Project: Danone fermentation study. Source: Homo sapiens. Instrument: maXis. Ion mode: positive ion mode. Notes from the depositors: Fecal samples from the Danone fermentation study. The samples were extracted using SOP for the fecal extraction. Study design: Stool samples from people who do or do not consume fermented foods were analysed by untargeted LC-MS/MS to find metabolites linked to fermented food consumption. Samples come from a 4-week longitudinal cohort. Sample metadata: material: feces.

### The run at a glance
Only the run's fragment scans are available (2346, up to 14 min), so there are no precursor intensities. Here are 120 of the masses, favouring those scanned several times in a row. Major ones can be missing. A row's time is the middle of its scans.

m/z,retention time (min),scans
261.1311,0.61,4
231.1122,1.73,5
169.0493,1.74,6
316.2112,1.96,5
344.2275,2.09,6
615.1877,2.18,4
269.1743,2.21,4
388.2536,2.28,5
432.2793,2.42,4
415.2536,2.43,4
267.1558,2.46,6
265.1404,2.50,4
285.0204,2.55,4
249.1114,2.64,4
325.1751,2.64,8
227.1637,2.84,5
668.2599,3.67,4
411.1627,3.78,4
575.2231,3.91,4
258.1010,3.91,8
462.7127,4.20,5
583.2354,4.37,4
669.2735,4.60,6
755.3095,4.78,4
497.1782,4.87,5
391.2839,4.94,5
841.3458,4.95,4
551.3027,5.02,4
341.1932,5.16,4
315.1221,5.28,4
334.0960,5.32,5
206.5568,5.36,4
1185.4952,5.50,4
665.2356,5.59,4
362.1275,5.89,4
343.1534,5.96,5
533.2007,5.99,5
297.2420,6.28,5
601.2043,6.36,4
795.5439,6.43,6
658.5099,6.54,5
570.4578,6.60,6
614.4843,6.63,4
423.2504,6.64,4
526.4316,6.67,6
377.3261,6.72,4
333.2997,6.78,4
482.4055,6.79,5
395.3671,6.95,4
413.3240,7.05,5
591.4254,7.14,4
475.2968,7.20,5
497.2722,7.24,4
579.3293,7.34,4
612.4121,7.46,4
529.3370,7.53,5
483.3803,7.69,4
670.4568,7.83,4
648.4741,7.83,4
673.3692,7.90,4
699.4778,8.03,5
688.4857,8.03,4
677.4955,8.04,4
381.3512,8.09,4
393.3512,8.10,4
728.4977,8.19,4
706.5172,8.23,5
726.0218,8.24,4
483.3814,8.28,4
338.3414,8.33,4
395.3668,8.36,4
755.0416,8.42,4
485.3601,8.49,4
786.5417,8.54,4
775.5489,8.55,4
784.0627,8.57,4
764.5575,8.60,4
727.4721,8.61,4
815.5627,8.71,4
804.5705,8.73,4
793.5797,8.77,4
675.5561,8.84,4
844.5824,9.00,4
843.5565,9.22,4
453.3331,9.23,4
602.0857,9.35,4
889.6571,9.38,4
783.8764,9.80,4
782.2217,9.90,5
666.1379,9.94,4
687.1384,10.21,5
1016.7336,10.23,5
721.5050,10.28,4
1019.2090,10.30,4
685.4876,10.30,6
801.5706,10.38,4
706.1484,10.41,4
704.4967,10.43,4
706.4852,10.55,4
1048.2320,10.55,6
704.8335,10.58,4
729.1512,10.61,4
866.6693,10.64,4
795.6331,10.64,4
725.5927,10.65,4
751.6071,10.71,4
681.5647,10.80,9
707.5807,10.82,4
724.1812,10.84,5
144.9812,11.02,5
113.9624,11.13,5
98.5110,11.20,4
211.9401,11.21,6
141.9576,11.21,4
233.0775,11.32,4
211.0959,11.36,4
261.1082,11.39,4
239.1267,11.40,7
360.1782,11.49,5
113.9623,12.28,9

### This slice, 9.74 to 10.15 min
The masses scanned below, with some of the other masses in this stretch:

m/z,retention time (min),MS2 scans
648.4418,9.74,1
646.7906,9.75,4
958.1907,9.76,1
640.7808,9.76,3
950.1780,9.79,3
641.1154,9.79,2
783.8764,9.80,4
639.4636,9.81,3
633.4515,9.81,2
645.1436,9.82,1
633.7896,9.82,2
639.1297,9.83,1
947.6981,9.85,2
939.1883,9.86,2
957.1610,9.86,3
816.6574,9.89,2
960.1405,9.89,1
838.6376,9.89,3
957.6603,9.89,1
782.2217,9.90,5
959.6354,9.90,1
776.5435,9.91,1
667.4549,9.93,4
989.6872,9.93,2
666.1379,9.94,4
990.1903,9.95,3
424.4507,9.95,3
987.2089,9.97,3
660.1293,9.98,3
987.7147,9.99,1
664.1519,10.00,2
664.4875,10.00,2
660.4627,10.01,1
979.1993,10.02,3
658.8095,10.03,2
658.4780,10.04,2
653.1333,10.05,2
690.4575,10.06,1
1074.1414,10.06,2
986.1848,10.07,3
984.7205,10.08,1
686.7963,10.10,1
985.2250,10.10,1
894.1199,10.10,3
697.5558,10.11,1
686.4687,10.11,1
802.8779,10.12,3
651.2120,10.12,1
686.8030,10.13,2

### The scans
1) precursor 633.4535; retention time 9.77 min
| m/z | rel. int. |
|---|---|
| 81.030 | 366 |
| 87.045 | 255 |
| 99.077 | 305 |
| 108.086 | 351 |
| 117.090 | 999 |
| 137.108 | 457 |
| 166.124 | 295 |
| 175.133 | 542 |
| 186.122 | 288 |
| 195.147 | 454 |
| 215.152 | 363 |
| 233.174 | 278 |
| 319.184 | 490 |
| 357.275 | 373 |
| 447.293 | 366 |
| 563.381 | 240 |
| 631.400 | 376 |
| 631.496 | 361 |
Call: Small ions: 137.108 C8H13N2+, 87.045 C4H7O2+.

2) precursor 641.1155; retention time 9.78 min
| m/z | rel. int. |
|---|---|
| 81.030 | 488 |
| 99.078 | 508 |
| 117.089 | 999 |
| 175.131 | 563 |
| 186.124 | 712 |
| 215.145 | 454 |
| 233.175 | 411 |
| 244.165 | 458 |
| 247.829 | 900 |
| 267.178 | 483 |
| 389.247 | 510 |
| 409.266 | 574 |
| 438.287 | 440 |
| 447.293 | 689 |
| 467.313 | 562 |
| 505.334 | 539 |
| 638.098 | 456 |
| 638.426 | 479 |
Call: Tentative composition C30H25O16+. This scan alone may not settle the call. Much of the strong signal is not assigned to this ion.

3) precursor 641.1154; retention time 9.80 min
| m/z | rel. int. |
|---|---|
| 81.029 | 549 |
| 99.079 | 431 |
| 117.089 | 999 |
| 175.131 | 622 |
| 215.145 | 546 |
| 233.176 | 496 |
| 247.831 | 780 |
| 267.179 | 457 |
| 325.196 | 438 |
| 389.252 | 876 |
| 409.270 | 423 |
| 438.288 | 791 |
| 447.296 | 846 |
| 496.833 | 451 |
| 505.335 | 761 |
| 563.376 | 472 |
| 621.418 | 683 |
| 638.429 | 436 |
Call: Tentative composition C30H25O16+. This scan alone may not settle the call. Much of the strong signal is not assigned to this ion.

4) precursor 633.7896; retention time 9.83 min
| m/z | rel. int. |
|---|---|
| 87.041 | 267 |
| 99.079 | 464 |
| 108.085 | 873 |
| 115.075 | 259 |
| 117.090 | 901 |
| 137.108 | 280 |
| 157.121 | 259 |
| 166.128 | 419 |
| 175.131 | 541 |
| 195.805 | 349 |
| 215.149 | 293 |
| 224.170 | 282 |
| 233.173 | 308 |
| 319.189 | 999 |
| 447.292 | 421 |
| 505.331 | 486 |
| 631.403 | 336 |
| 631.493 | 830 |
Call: Small ions: 137.108 C8H13N2+, 115.075 C6H11O2+.

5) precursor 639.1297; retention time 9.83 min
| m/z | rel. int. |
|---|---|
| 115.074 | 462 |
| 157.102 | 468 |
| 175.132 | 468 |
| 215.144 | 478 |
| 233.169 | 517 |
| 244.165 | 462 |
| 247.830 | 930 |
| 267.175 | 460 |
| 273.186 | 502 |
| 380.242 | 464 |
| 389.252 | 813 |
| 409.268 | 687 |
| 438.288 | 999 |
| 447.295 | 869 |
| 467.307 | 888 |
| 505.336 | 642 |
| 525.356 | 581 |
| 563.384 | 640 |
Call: Small ions: 157.102 C12H13+.

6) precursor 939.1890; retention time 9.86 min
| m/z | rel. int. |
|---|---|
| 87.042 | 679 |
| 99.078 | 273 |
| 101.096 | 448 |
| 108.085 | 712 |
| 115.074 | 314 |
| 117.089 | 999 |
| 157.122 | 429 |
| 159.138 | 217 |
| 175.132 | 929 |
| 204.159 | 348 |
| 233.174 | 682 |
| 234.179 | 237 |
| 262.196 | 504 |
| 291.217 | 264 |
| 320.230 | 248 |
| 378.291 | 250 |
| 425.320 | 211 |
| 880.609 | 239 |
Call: Small ions: 159.138 C9H19O2+, 157.122 C9H17O2+.

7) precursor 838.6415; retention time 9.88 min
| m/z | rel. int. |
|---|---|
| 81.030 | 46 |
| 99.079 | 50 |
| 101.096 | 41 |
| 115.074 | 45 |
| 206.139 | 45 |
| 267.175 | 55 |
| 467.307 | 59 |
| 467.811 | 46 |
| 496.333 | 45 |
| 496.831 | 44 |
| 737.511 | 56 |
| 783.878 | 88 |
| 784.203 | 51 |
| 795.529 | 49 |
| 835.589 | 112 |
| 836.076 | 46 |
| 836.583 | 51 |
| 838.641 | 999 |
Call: Tentative composition C46H89NNaO10+. This ion alone may not settle the call.

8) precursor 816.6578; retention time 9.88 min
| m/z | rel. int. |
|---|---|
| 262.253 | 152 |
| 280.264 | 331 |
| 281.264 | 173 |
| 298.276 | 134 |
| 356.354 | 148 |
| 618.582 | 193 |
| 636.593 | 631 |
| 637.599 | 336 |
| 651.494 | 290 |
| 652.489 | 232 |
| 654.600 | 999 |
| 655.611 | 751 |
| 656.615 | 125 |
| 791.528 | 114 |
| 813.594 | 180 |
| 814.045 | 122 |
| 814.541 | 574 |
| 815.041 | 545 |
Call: Tentatively the lipid HexCer 40:1;O4 (C46H89NO10, [M+H]+). (p = 0.50).
Annotated peaks: 262.253: C18H32N+; 280.264: C18H34NO+; 356.354: C22H46NO2+; 618.582: C40H76NO3+; 636.593: C40H78NO4+; 654.600: C40H80NO5+

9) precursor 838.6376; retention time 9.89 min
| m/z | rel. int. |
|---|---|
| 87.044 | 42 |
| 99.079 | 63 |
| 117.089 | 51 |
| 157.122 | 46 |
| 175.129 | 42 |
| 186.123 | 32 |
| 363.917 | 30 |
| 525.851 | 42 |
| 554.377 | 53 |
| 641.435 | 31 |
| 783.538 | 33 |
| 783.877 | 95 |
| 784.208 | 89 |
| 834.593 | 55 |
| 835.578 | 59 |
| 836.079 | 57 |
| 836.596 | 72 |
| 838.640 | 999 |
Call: Elutes with scan 8, and the two masses fit one molecule, C46H89NO10, as [M+H]+ there and [M+Na]+ here. So this ion is probably C46H89NNaO10+.

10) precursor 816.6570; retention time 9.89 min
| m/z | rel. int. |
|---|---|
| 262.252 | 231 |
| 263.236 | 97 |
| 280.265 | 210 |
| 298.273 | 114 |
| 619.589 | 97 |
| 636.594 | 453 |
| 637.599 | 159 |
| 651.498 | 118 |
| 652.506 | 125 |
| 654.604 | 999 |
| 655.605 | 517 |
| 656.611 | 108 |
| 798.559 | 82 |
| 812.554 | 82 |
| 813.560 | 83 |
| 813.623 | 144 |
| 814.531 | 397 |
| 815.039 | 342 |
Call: Tentatively the lipid HexCer 40:1;O4 (C46H89NO10, [M+H]+). (p = 0.50).
Annotated peaks: 262.252: C18H32N+; 263.236: C18H31O+; 298.273: C18H36NO2+; 636.594: C40H78NO4+; 654.604: C40H80NO5+; 655.605: C44H79O3+

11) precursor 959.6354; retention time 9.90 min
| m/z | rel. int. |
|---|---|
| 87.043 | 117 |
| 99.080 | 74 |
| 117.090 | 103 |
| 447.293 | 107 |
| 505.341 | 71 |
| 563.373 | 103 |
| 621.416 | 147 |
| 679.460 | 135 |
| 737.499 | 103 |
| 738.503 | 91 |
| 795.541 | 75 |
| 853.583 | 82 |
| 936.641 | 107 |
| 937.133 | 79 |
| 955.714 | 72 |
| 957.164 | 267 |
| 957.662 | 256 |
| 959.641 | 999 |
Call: Small ions: 87.043 C4H7O2+.

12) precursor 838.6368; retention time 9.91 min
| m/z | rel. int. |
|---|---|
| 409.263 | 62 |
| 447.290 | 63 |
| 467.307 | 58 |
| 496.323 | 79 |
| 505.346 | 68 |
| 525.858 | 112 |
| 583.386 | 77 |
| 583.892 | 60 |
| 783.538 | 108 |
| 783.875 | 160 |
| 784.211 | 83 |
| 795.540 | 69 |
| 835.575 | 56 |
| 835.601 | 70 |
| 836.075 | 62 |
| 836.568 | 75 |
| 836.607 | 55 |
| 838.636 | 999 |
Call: Appears at about the same time as scan 8, and together they fit one molecule, C46H89NO10, as [M+H]+ there and [M+Na]+ here. The ion is then C46H89NNaO10+.

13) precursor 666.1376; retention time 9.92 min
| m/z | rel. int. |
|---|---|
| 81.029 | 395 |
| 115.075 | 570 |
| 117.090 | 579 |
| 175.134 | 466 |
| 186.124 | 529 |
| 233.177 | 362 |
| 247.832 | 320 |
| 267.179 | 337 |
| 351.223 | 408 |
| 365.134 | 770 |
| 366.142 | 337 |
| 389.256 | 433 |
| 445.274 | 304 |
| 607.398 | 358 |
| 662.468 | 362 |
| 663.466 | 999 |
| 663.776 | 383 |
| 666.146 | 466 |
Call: Reads as inorganic or metal-containing ion. This scan alone may not settle the call. (p = 0.76)

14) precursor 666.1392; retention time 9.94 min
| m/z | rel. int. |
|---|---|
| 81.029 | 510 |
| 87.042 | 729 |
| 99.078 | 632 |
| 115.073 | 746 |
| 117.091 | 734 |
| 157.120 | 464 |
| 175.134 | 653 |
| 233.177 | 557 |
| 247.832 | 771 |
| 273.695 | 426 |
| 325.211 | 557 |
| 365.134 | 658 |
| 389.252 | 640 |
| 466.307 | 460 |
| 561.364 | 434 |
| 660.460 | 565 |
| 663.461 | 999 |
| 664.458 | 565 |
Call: Reads as inorganic or metal-containing ion. This scan alone may not settle the call. (p = 0.78)

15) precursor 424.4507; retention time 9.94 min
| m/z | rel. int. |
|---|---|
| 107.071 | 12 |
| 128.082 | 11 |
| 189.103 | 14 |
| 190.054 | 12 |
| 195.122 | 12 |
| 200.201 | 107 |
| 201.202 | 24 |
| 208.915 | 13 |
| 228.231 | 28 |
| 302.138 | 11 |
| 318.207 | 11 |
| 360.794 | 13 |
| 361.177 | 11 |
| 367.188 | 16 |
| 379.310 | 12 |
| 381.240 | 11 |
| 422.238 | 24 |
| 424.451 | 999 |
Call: Tentative composition C28H58NO+.

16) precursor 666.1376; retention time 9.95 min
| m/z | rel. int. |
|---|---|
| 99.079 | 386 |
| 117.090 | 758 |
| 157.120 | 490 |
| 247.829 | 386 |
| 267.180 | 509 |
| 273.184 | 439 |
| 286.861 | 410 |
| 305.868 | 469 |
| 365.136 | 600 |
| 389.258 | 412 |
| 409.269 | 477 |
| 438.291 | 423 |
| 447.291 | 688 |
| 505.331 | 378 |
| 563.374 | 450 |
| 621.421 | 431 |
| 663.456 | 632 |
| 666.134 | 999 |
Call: Reads as inorganic or metal-containing ion. This scan alone may not settle the call. (p = 0.59)

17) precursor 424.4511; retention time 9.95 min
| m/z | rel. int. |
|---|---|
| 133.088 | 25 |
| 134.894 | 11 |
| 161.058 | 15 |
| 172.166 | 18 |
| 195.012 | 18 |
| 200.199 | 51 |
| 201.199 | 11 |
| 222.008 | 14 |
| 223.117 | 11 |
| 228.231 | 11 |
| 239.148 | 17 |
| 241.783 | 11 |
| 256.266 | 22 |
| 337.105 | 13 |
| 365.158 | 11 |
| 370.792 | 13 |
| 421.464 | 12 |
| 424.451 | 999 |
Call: Tentative composition C28H58NO+. This scan alone may not settle the call.

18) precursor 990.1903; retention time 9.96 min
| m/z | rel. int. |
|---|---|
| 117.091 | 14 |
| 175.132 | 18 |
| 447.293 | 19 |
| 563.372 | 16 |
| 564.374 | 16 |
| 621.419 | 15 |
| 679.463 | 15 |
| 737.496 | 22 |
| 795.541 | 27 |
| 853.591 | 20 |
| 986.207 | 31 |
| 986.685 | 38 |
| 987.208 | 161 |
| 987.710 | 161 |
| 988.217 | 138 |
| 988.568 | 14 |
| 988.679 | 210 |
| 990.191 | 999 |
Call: Small ions: 117.091 C6H13O2+.

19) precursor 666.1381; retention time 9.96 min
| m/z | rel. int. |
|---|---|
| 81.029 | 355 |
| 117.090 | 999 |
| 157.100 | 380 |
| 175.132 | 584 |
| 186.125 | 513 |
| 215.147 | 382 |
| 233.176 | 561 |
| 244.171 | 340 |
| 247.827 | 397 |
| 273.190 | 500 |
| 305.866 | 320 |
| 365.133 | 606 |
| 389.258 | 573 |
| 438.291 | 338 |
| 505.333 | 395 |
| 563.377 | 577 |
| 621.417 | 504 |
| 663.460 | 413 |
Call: Reads as inorganic or metal-containing ion. This scan alone may not settle the call. (p = 0.77)

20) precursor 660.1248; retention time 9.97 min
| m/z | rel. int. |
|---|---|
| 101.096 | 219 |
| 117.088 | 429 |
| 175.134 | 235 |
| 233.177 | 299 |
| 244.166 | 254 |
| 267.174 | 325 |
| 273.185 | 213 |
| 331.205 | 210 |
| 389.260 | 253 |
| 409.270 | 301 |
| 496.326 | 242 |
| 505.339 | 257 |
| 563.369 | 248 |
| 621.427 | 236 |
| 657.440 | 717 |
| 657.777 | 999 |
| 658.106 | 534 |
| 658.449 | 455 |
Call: Small ions: 101.096 C6H13O+.

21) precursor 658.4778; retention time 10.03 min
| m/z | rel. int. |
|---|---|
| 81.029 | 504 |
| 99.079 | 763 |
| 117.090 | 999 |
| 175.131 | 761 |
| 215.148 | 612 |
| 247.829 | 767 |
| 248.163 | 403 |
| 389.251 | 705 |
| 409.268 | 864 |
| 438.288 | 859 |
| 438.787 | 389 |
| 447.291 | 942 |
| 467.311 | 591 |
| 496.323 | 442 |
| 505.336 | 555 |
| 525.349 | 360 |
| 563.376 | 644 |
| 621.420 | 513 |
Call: No annotation.

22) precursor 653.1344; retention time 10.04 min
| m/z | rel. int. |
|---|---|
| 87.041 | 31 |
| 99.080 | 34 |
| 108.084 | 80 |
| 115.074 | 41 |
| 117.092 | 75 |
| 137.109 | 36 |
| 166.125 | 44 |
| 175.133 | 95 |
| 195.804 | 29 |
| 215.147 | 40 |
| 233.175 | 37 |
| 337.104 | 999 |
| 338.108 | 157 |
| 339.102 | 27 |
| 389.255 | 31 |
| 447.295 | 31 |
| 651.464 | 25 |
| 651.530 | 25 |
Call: Formula candidates: C20H33N2O20S+, score 0.22.

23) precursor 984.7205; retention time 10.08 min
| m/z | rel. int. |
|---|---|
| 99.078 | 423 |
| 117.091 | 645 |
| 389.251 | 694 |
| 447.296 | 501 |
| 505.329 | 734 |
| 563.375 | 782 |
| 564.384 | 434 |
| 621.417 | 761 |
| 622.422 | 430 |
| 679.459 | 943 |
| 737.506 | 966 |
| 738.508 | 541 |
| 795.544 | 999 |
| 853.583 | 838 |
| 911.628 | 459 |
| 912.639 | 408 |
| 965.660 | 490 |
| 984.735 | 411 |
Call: Small ions: 117.091 C6H13O2+.

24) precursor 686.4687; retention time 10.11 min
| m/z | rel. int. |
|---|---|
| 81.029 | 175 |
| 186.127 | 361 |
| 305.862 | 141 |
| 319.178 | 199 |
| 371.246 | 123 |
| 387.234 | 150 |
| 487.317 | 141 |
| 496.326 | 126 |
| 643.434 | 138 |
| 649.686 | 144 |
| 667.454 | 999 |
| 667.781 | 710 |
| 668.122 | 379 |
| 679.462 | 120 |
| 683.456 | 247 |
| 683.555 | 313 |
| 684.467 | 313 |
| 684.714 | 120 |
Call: Tentative composition C34H64N5O9+. This scan alone may not settle the call.

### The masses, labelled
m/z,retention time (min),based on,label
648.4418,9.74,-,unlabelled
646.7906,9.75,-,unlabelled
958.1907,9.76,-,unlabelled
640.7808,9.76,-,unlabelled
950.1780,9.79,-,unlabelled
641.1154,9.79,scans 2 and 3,tentatively C30H25O16+ (the spectrum may be mixed)
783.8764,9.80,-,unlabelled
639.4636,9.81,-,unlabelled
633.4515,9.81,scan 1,unlabelled
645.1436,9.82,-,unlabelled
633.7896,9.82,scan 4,unlabelled
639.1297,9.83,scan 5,unlabelled
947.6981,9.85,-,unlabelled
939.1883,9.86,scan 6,unlabelled
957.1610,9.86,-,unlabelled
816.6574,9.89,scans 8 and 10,"tentatively HexCer 40:1;O4, C46H89NO10 [M+H]+"
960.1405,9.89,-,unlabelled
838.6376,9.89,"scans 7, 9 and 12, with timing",probably [M+Na]+ of the molecule that gives 816.6574 (tentatively HexCer 40:1;O4)
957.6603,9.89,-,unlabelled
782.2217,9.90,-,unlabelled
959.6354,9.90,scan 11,unlabelled
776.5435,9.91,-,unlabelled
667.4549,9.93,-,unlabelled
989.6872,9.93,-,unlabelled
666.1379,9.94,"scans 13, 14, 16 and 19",probably an inorganic or metal-containing ion
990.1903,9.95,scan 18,unlabelled
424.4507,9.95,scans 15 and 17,tentatively C28H58NO+
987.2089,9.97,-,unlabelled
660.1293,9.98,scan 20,unlabelled
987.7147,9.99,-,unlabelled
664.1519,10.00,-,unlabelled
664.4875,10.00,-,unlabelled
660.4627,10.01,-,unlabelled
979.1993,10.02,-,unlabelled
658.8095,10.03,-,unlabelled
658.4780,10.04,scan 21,unlabelled
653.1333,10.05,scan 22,unlabelled
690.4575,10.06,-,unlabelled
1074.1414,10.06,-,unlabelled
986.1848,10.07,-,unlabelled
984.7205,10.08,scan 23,unlabelled
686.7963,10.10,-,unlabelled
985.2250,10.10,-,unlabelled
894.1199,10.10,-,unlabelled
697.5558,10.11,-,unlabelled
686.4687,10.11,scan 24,tentatively C34H64N5O9+
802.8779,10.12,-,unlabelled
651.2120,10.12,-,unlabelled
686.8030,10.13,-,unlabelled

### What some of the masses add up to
- At 9.89 min, 2 masses probably come from one molecule, tentatively HexCer 40:1;O4 (C46H89NO10): 816.6574 [M+H]+ and 838.6376 [M+Na]+.